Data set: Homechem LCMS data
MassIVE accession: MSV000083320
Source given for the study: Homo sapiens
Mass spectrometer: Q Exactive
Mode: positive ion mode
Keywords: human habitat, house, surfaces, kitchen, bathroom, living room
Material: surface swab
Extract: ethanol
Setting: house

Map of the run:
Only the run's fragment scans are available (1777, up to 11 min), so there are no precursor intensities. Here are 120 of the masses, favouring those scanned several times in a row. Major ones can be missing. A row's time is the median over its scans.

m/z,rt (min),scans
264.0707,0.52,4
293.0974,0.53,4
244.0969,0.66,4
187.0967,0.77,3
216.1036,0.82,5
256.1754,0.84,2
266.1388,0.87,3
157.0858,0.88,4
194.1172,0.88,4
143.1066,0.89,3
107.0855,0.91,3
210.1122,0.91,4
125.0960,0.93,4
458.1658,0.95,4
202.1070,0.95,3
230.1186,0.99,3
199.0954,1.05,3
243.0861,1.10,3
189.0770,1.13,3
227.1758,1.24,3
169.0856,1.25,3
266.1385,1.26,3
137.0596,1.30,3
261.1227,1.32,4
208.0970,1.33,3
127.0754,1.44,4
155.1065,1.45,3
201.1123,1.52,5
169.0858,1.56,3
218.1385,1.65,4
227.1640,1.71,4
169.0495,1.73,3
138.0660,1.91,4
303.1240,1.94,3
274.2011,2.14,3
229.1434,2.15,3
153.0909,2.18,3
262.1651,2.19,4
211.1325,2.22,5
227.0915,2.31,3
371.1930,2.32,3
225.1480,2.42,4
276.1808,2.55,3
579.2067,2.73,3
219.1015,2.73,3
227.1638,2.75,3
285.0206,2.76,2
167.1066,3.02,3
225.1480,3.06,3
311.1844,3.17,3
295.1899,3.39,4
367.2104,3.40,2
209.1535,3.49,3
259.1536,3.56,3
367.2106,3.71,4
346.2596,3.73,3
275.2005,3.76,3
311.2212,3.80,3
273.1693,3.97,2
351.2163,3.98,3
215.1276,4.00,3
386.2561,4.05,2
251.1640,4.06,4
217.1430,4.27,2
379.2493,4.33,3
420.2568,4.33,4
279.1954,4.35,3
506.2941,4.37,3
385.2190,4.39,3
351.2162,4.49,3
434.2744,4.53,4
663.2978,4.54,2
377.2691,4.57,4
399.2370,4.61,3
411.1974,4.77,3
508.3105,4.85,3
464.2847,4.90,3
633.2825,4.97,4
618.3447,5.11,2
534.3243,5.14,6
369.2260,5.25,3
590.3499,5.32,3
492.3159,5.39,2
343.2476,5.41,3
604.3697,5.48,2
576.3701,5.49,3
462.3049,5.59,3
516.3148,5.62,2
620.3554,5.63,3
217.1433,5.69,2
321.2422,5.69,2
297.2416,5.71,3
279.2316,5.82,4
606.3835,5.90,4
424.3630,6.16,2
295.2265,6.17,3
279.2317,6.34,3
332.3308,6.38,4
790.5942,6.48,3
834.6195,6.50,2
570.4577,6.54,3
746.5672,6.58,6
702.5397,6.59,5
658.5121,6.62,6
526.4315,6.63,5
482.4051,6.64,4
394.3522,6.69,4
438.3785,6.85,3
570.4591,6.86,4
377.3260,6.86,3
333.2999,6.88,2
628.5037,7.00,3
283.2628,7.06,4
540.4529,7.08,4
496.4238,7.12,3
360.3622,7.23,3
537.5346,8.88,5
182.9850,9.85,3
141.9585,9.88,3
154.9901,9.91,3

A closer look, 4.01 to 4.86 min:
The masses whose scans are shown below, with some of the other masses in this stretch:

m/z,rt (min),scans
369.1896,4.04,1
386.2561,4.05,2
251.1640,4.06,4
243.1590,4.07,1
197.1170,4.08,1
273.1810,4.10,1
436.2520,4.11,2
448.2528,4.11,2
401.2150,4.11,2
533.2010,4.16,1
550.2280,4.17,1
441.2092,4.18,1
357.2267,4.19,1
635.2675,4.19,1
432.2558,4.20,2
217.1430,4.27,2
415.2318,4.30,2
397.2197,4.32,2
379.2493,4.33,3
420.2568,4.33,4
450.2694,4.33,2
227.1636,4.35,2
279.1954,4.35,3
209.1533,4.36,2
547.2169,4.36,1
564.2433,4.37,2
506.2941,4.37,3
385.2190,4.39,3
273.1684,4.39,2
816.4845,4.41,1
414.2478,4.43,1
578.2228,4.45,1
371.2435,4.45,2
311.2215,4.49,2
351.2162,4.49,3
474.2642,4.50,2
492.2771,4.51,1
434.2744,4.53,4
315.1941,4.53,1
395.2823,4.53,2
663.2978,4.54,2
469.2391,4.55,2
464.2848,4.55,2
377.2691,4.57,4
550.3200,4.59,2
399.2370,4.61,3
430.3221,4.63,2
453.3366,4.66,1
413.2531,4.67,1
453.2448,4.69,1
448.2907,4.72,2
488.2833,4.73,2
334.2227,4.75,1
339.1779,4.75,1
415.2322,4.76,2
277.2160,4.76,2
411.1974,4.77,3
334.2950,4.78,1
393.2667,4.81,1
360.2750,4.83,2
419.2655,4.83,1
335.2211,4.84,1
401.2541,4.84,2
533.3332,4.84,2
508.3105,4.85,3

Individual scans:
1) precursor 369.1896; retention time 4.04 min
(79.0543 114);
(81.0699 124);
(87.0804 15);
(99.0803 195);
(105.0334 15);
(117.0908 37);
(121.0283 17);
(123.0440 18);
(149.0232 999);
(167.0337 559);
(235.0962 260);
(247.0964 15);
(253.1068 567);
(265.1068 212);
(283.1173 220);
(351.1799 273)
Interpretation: Ion formula C19H29O7+; adduct and structure open. Likely class: Benzene and substituted derivatives.
Annotated peaks:
- 351.1799 C19H27O6+ (loss of H2O)
- 283.1173 C14H19O6+ (loss of C5H10O)
- 265.1068 C14H17O5+
- 253.1068 C13H17O5+
- 235.0962 C13H15O4+
- 167.0337 C8H7O4+
- 149.0232 C8H5O3+
- 99.0803 C6H11O+
- 81.0699 C6H9+
- 79.0543 C6H7+

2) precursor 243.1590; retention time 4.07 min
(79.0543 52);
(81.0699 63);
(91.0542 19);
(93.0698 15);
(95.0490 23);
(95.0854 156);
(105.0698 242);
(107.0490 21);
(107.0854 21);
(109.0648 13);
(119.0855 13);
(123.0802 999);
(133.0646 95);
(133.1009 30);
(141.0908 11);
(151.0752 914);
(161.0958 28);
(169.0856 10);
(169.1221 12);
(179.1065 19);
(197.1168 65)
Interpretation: C13H23O4+; most likely C13H22O4 as [M+H]+. No structure assigned.
Annotated peaks:
- 197.1168 C11H17O3+ (loss of C2H6O)
- 133.0646 C9H9O+
- 123.0802 C8H11O+
- 105.0698 C8H9+
- 95.0854 C7H11+
- 81.0699 C6H9+
- 79.0543 C6H7+

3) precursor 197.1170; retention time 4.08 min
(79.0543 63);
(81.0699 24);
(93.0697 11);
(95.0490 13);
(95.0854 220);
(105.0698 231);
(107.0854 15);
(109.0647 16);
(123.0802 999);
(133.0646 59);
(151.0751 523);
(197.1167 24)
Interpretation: Ion formula C11H17O3+; adduct and structure open.
Annotated peaks:
- 197.1167 C11H17O3+ (precursor)
- 151.0751 C9H11O2+ (loss of C2H6O)
- 133.0646 C9H9O+
- 123.0802 C8H11O+ (loss of C3H6O2)
- 105.0698 C8H9+ (loss of C3H8O3)
- 95.0854 C7H11+
- 79.0543 C6H7+

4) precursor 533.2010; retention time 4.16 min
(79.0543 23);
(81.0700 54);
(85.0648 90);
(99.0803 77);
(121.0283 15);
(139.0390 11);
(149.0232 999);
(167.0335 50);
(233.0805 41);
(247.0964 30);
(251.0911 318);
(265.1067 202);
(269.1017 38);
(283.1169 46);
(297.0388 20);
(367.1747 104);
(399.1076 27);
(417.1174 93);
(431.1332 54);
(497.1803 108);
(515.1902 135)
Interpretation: Ion formula C27H33O11+; adduct and structure open.
Annotated peaks:
- 515.1902 C27H31O10+ (loss of H2O)
- 497.1803 C27H29O9+ (loss of 2 H2O)
- 431.1332 C22H23O9+
- 417.1174 C21H21O9+
- 367.1747 C19H27O7+
- 283.1169 C14H19O6+
- 265.1067 C14H17O5+
- 251.0911 C13H15O5+
- 233.0805 C13H13O4+
- 167.0335 C8H7O4+
- 149.0232 C8H5O3+
- 99.0803 C6H11O+
- 85.0648 C5H9O+
- 81.0700 C6H9+

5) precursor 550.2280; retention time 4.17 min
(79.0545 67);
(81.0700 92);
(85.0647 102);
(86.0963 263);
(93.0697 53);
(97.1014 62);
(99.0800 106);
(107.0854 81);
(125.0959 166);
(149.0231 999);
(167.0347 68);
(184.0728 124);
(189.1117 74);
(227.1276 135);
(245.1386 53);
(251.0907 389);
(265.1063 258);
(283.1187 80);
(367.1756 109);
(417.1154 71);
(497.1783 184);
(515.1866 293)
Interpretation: Tentative composition C27H36NO11+. This ion alone may not settle the call.
Annotated peaks:
- 497.1783 C27H29O9+ (loss of 2 H2O + NH3)
- 367.1756 C19H27O7+
- 265.1063 C14H17O5+
- 251.0907 C13H15O5+
- 245.1386 C12H21O5+
- 227.1276 C12H19O4+
- 189.1117 C9H17O4+
- 149.0231 C8H5O3+
- 107.0854 C8H11+
- 99.0800 C6H11O+
- 97.1014 C7H13+
- 93.0697 C7H9+
- 85.0647 C5H9O+
- 81.0700 C6H9+
- 79.0545 C6H7+

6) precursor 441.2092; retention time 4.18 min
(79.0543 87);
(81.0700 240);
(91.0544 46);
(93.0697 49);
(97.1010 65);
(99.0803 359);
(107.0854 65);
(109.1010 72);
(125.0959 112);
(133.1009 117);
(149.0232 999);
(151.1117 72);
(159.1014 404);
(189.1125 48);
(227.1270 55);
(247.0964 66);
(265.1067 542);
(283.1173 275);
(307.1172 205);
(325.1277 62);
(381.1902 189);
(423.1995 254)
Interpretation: Tentative composition C20H34NaO9+.
Annotated peaks:
- 423.1995 C20H32NaO8+ (loss of H2O)
- 381.1902 C20H29O7+
- 283.1173 C14H19O6+
- 227.1270 C12H19O4+
- 189.1125 C9H17O4+
- 159.1014 C8H15O3+
- 151.1117 C10H15O+
- 149.0232 C8H5O3+
- 133.1009 C10H13+
- 109.1010 C8H13+
- 107.0854 C8H11+
- 99.0803 C6H11O+
- 97.1010 C7H13+
- 93.0697 C7H9+
- 91.0544 C7H7+
- 81.0700 C6H9+
- 79.0543 C6H7+

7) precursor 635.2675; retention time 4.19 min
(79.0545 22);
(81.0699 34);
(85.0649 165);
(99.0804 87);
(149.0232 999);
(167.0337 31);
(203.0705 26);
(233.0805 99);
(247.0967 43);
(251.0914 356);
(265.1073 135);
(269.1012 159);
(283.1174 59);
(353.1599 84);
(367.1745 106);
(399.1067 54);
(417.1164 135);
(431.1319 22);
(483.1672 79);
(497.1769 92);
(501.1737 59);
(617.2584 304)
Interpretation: Precursor loses H2O to 617.2584. Formula candidates: C32H43O13+ 0.81. If right, neutral C32H42O13, [M+H]+. If C32H43O13+: assigned product ions: 617.2584 C32H41O12+, 501.1737 C26H29O10+, 417.1164 C21H21O9+, 399.1067 C21H19O8+, 367.1745 C19H27O7+, 353.1599 C18H25O7+, 283.1174 C14H19O6+, 269.1012 C13H17O6+, 265.1073 C14H17O5+, 251.0914 C13H15O5+, 247.0967 C14H15O4+, 233.0805 C13H13O4+, 149.0232 C8H5O3+, 99.0804 C6H11O+, 85.0649 C5H9O+.

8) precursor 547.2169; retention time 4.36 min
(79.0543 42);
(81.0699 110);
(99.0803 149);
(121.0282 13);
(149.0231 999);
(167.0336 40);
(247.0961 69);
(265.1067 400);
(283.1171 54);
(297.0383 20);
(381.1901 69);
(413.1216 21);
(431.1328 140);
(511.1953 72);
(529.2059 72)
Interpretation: Ion formula C28H35O11+; adduct and structure open. Likely class: Benzene and substituted derivatives.
Annotated peaks:
- 529.2059 C28H33O10+ (loss of H2O)
- 511.1953 C28H31O9+ (loss of 2 H2O)
- 431.1328 C22H23O9+
- 381.1901 C20H29O7+
- 283.1171 C14H19O6+
- 265.1067 C14H17O5+
- 247.0961 C14H15O4+
- 149.0231 C8H5O3+
- 99.0803 C6H11O+
- 81.0699 C6H9+
- 79.0543 C6H7+

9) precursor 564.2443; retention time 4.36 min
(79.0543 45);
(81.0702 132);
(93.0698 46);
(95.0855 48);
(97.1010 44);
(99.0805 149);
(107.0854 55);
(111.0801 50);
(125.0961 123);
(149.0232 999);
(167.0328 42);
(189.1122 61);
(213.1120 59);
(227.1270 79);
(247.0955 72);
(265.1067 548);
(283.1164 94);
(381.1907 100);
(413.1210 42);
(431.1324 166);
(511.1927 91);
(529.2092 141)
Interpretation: Tentative composition C28H38NO11+. This ion alone may not settle the call.
Annotated peaks:
- 431.1324 C22H23O9+
- 381.1907 C20H29O7+
- 283.1164 C14H19O6+
- 265.1067 C14H17O5+
- 247.0955 C14H15O4+
- 227.1270 C12H19O4+
- 213.1120 C11H17O4+
- 189.1122 C9H17O4+
- 167.0328 C8H7O4+
- 149.0232 C8H5O3+
- 111.0801 C7H11O+
- 107.0854 C8H11+
- 99.0805 C6H11O+
- 97.1010 C7H13+
- 95.0855 C7H11+
- 93.0698 C7H9+
- 81.0702 C6H9+
- 79.0543 C6H7+

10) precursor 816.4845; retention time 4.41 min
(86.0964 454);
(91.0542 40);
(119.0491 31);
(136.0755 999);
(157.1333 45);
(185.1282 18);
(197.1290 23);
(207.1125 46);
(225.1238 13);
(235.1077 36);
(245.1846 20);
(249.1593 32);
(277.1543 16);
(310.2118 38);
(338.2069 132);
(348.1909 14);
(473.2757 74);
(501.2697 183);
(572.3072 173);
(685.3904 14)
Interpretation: C41H66N7O10+; most likely C41H65N7O10 as [M+H]+. No structure assigned.
Annotated peaks:
- 572.3072 C29H42N5O7+
- 207.1125 C11H15N2O2+
- 157.1333 C8H17N2O+
- 136.0755 C8H10NO+
- 91.0542 C7H7+
- 86.0964 C5H12N+

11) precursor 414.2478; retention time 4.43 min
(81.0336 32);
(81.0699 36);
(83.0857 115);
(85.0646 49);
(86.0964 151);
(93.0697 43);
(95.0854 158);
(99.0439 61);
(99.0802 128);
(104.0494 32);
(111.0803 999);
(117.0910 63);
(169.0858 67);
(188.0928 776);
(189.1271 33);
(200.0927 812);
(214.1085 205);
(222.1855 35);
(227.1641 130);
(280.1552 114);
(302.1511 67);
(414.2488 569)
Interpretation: Tentative composition C21H36NO7+.
Annotated peaks:
- 414.2488 C21H36NO7+ (precursor)
- 280.1552 C15H22NO4+
- 227.1641 C13H23O3+
- 169.0858 C9H13O3+
- 117.0910 C6H13O2+
- 111.0803 C7H11O+
- 99.0802 C6H11O+
- 99.0439 C5H7O2+
- 95.0854 C7H11+
- 93.0697 C7H9+
- 86.0964 C5H12N+
- 85.0646 C5H9O+
- 83.0857 C6H11+

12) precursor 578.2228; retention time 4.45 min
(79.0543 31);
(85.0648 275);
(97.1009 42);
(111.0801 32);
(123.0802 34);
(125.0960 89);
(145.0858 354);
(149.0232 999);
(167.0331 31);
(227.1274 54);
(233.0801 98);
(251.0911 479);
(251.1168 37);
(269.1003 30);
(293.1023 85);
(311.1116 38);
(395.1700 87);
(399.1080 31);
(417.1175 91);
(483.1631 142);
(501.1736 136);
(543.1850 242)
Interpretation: Precursor loses H2O + NH3 to 543.1850. Formula candidates: C28H36NO12+ 0.78. If right, neutral C28H32O12, [M+NH4]+. If C28H36NO12+: fragments: 543.1850 C28H31O11+, 501.1736 C26H29O10+, 483.1631 C26H27O9+, 417.1175 C21H21O9+, 395.1700 C20H27O8+, 293.1023 C15H17O6+, 251.0911 C13H15O5+, 233.0801 C13H13O4+, 227.1274 C12H19O4+, 149.0232 C8H5O3+, 145.0858 C7H13O3+, 97.1009 C7H13+, 85.0648 C5H9O+.

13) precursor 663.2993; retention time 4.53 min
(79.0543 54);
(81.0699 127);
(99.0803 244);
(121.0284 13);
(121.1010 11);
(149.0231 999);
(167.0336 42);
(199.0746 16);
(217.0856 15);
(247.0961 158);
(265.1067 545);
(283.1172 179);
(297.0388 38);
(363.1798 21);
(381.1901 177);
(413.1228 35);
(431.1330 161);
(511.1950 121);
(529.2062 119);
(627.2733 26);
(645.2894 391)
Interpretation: Best formula C34H46O13 as [M+H]+; not identified further.
Annotated peaks:
- 645.2894 C34H45O12+ (loss of H2O)
- 529.2062 C28H33O10+
- 431.1330 C22H23O9+
- 381.1901 C20H29O7+
- 283.1172 C14H19O6+
- 265.1067 C14H17O5+
- 247.0961 C14H15O4+
- 167.0336 C8H7O4+
- 149.0231 C8H5O3+
- 99.0803 C6H11O+
- 81.0699 C6H9+
- 79.0543 C6H7+

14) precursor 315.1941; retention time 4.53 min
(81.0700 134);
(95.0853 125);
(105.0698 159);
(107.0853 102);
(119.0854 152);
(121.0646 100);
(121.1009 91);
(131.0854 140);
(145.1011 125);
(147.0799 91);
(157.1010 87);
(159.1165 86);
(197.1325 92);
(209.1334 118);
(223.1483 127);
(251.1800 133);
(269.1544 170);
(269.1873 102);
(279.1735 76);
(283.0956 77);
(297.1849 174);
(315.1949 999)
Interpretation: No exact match. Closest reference: Gitoxigenin, CC12CCC(O)CC1CCC1C2CCC2(C)C(C3=CC(=O)OC3)C(O)CC12O ([M+H-H2O]+ 373.2373), shifted by -58.0419 (-C3H6O). That gives C20H27O3+. Treat the relationship as a lead only.
Annotated peaks:
- 315.1949 C20H27O3+ (precursor)
- 297.1849 C20H25O2+ (loss of H2O)
- 279.1735 C20H23O+ (loss of 2 H2O)
- 251.1800 C19H23+ (loss of CH2O2 + H2O)
- 197.1325 C15H17+
- 159.1165 C12H15+
- 157.1010 C12H13+
- 145.1011 C11H13+
- 131.0854 C10H11+
- 121.1009 C9H13+
- 121.0646 C8H9O+
- 119.0854 C9H11+
- 107.0853 C8H11+
- 105.0698 C8H9+
- 95.0853 C7H11+
- 81.0700 C6H9+

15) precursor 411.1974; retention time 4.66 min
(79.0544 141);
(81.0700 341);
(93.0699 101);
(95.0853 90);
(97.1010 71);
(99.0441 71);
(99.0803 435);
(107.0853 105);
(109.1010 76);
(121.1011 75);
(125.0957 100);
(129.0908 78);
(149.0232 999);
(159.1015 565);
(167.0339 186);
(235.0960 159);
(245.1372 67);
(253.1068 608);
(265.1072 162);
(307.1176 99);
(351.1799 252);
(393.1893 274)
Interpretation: By mass alone: 159.1015 C8H15O3+, 129.0908 C7H13O2+, 121.1011 C9H13+, 109.1010 C8H13+, 107.0853 C8H11+, 99.0803 C6H11O+, 99.0441 C5H7O2+, 97.1010 C7H13+, 95.0853 C7H11+, 93.0699 C7H9+, 81.0700 C6H9+, 79.0544 C6H7+. Formula candidates: C19H32NaO8+ 0.12.

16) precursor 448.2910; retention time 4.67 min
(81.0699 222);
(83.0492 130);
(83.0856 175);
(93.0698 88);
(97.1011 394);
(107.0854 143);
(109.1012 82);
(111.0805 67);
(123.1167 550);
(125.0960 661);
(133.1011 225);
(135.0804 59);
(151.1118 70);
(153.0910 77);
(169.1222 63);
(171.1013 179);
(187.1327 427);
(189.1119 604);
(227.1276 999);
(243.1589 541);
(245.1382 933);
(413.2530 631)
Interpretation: Tentative composition C22H42NO8+.
Annotated peaks:
- 413.2530 C22H37O7+ (loss of H2O + NH3)
- 245.1382 C12H21O5+
- 243.1589 C13H23O4+
- 227.1276 C12H19O4+
- 189.1119 C9H17O4+
- 187.1327 C10H19O3+
- 171.1013 C9H15O3+
- 169.1222 C10H17O2+
- 153.0910 C9H13O2+
- 151.1118 C10H15O+
- 133.1011 C10H13+
- 123.1167 C9H15+
- 111.0805 C7H11O+
- 109.1012 C8H13+
- 107.0854 C8H11+
- 97.1011 C7H13+
- 93.0698 C7H9+
- 83.0856 C6H11+
- 83.0492 C5H7O+
- 81.0699 C6H9+

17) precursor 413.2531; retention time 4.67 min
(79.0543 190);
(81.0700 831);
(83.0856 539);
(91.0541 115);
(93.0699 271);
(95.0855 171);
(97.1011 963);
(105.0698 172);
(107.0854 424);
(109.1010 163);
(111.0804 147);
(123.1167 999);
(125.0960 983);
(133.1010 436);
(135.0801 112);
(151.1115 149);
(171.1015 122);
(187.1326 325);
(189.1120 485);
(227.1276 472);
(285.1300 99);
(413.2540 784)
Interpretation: Tentative composition C22H37O7+.
Annotated peaks:
- 413.2540 C22H37O7+ (precursor)
- 227.1276 C12H19O4+
- 189.1120 C9H17O4+
- 187.1326 C10H19O3+
- 171.1015 C9H15O3+
- 151.1115 C10H15O+
- 133.1010 C10H13+
- 123.1167 C9H15+
- 111.0804 C7H11O+
- 109.1010 C8H13+
- 107.0854 C8H11+
- 105.0698 C8H9+
- 97.1011 C7H13+
- 95.0855 C7H11+
- 93.0699 C7H9+
- 91.0541 C7H7+
- 83.0856 C6H11+
- 81.0700 C6H9+
- 79.0543 C6H7+

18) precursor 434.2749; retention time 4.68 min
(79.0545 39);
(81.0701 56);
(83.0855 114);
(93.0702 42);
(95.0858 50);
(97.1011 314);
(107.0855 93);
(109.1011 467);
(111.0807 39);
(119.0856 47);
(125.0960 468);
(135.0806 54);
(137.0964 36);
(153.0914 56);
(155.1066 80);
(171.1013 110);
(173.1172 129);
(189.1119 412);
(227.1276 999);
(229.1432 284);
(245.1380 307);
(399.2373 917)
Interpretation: C21H40NO8+; most likely C21H36O8 as [M+NH4]+. No structure assigned.
Annotated peaks:
- 399.2373 C21H35O7+ (loss of H2O + NH3)
- 245.1380 C12H21O5+
- 229.1432 C12H21O4+
- 227.1276 C12H19O4+
- 189.1119 C9H17O4+
- 173.1172 C9H17O3+
- 171.1013 C9H15O3+
- 155.1066 C9H15O2+
- 153.0914 C9H13O2+
- 119.0856 C9H11+
- 109.1011 C8H13+
- 107.0855 C8H11+
- 97.1011 C7H13+
- 95.0858 C7H11+
- 93.0702 C7H9+
- 83.0855 C6H11+
- 81.0701 C6H9+

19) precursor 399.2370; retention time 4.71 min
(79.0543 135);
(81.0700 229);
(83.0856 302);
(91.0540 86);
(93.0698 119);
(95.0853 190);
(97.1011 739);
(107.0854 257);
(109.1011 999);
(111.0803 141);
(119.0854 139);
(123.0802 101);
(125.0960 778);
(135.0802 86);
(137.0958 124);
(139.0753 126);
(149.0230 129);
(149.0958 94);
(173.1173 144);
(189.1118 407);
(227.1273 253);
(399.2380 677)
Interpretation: Elutes with scan 18, and together they fit one molecule, C21H36O8, as [M+NH4]+ there and [M+H-H2O]+ here. So this ion is probably C21H35O7+.
Annotated peaks:
- 399.2380 C21H35O7+ (precursor)
- 227.1273 C12H19O4+
- 189.1118 C9H17O4+
- 173.1173 C9H17O3+
- 149.0958 C10H13O+
- 149.0230 C8H5O3+
- 139.0753 C8H11O2+
- 137.0958 C9H13O+
- 123.0802 C8H11O+
- 119.0854 C9H11+
- 111.0803 C7H11O+
- 109.1011 C8H13+
- 107.0854 C8H11+
- 97.1011 C7H13+
- 95.0853 C7H11+
- 93.0698 C7H9+
- 91.0540 C7H7+
- 83.0856 C6H11+
- 81.0700 C6H9+
- 79.0543 C6H7+

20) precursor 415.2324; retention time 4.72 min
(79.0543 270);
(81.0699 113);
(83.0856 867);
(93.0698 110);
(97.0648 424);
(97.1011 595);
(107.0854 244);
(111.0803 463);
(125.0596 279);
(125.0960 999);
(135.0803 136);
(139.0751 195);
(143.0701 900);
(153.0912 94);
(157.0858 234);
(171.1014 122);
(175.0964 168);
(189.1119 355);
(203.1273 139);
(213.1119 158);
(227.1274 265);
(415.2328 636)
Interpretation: Tentative composition C21H35O8+.
Annotated peaks:
- 415.2328 C21H35O8+ (precursor)
- 227.1274 C12H19O4+
- 213.1119 C11H17O4+
- 203.1273 C10H19O4+
- 189.1119 C9H17O4+
- 175.0964 C8H15O4+
- 171.1014 C9H15O3+
- 157.0858 C8H13O3+
- 153.0912 C9H13O2+
- 143.0701 C7H11O3+
- 139.0751 C8H11O2+
- 125.0596 C7H9O2+
- 111.0803 C7H11O+
- 107.0854 C8H11+
- 97.1011 C7H13+
- 97.0648 C6H9O+
- 93.0698 C7H9+
- 83.0856 C6H11+
- 81.0699 C6H9+
- 79.0543 C6H7+

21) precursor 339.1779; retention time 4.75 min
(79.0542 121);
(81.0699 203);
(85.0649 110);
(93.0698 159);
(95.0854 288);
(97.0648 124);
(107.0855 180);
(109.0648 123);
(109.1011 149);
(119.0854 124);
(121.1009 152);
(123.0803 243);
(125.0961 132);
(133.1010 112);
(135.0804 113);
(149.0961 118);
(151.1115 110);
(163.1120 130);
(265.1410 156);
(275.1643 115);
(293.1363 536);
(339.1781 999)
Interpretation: Ion formula C16H28NaO6+; adduct and structure open. This ion alone may not settle the call.
Annotated peaks:
- 339.1781 C16H28NaO6+ (precursor)
- 293.1363 C14H22NaO5+ (loss of C2H6O)
- 265.1410 C13H22NaO4+ (loss of C3H6O2)
- 163.1120 C11H15O+
- 151.1115 C10H15O+
- 149.0961 C10H13O+
- 133.1010 C10H13+
- 123.0803 C8H11O+
- 121.1009 C9H13+
- 119.0854 C9H11+
- 109.1011 C8H13+
- 109.0648 C7H9O+
- 107.0855 C8H11+
- 97.0648 C6H9O+
- 95.0854 C7H11+
- 93.0698 C7H9+
- 85.0649 C5H9O+
- 81.0699 C6H9+
- 79.0542 C6H7+

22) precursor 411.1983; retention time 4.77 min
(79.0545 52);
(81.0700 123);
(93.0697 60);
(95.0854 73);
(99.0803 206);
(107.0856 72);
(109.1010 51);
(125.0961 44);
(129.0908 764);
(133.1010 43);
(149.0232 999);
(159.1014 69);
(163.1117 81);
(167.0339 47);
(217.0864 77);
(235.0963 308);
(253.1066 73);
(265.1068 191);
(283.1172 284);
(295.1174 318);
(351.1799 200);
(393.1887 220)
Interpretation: Tentative composition C19H32NaO8+. This spectrum alone may not be enough to confirm it.
Annotated peaks:
- 393.1887 C19H30NaO7+ (loss of H2O)
- 351.1799 C19H27O6+
- 283.1172 C14H19O6+
- 253.1066 C13H17O5+
- 217.0864 C13H13O3+
- 167.0339 C8H7O4+
- 163.1117 C11H15O+
- 159.1014 C8H15O3+
- 149.0232 C8H5O3+
- 133.1010 C10H13+
- 129.0908 C7H13O2+
- 109.1010 C8H13+
- 107.0856 C8H11+
- 99.0803 C6H11O+
- 95.0854 C7H11+
- 93.0697 C7H9+
- 81.0700 C6H9+
- 79.0545 C6H7+

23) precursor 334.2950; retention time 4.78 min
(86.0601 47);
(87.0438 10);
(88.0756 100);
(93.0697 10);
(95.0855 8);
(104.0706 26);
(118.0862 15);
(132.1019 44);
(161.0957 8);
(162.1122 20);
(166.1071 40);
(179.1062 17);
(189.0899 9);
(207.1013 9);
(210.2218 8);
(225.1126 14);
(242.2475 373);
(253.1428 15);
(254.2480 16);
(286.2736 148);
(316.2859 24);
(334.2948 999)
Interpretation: C18H40NO4+; most likely C18H39NO4 as [M+H]+. No structure assigned. Likely class: Organonitrogen compounds.
Annotated peaks:
- 334.2948 C18H40NO4+ (precursor)
- 286.2736 C17H36NO2+ (loss of CH4O2)
- 254.2480 C16H32NO+
- 242.2475 C15H32NO+ (loss of C3H8O3)
- 166.1071 C6H16NO4+
- 162.1122 C7H16NO3+
- 132.1019 C6H14NO2+
- 104.0706 C4H10NO2+
- 88.0756 C4H10NO+
- 86.0601 C4H8NO+
Possible structures for C18H39NO4 [M+H]+ (probability):
- CCCCCCCCCCCC[N+]([O-])(CCO)CCOCCO (in silico) (0.12)
- 3-[2,3-dihydroxypropyl(dodecyl)amino]propane-1,2-diol, CCCCCCCCCCCCN(CC(O)CO)CC(O)CO (0.11)
- something else (0.77)

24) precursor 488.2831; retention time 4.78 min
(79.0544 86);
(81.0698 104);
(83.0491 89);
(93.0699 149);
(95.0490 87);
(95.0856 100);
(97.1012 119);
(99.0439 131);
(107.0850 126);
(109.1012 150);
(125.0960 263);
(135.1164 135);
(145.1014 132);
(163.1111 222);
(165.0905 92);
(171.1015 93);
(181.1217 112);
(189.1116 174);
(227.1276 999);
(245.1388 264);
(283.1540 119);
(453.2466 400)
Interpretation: Precursor loses H2O + NH3 to 453.2466. By mass alone: 171.1015 C9H15O3+, 145.1014 C11H13+, 135.1164 C10H15+, 109.1012 C8H13+, 107.0850 C8H11+, 99.0439 C5H7O2+, 97.1012 C7H13+, 95.0856 C7H11+, 95.0490 C6H7O+, 93.0699 C7H9+, 83.0491 C5H7O+, 81.0698 C6H9+, 79.0544 C6H7+. Formula candidates: C24H42NO9+ 0.21.

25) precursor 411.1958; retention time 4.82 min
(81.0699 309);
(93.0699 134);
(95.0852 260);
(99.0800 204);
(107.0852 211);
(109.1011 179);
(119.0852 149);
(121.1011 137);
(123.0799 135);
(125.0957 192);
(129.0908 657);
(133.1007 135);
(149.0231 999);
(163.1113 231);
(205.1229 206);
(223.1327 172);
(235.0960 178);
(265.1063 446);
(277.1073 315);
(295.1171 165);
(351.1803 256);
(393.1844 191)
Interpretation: Precursor loses H2O to 393.1844. By mass alone: 133.1007 C10H13+, 129.0908 C7H13O2+, 121.1011 C9H13+, 119.0852 C9H11+, 109.1011 C8H13+, 107.0852 C8H11+, 95.0852 C7H11+, 93.0699 C7H9+, 81.0699 C6H9+.

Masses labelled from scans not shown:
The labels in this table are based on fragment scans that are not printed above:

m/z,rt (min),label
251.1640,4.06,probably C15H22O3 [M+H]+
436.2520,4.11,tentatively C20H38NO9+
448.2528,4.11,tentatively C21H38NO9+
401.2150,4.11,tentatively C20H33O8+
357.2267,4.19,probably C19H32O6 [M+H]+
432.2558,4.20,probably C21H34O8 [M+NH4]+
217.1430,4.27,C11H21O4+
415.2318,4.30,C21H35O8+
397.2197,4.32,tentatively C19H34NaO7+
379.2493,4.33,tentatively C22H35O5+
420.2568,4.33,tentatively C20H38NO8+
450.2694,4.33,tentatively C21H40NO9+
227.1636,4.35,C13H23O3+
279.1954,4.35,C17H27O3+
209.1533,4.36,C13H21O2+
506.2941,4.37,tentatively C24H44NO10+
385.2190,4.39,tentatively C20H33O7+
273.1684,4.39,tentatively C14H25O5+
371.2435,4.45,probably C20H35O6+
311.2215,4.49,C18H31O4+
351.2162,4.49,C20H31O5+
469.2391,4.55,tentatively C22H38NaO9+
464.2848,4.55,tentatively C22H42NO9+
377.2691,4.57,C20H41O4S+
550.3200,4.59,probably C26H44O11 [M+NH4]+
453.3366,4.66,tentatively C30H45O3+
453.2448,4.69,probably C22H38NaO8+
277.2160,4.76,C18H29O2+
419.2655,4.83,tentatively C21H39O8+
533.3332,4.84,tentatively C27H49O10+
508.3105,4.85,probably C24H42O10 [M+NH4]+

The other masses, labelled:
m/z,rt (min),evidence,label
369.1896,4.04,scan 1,C19H29O7+
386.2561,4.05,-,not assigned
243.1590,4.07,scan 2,probably C13H22O4 [M+H]+
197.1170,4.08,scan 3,C11H17O3+
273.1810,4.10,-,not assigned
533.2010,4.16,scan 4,C27H33O11+
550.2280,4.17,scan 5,tentatively C27H36NO11+
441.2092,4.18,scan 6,tentatively C20H34NaO9+
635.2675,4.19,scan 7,not assigned
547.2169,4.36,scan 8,C28H35O11+
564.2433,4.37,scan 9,tentatively C28H38NO11+
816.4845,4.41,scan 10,probably C41H65N7O10 [M+H]+
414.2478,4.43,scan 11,tentatively C21H36NO7+
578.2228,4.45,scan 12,not assigned
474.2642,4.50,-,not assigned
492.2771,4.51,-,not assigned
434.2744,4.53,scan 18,probably C21H36O8 [M+NH4]+
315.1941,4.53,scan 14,C20H27O3+
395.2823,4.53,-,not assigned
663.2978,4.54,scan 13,probably C34H46O13 [M+H]+
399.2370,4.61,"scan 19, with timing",probably [M+H-H2O]+ of the molecule that gives 434.2744 (C21H36O8)
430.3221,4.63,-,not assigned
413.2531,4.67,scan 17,tentatively C22H37O7+
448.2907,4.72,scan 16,tentatively C22H42NO8+
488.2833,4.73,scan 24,not assigned
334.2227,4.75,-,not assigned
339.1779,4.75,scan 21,probably C16H28NaO6+
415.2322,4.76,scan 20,tentatively C21H35O8+
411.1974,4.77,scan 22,tentatively C19H32NaO8+
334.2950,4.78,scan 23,probably C18H39NO4 [M+H]+
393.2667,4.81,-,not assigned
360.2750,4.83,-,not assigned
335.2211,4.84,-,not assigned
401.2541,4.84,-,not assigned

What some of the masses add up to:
- At 4.53 min, 2 masses probably come from one molecule, C21H36O8: 434.2744 [M+NH4]+ and 399.2370 [M+H-H2O]+.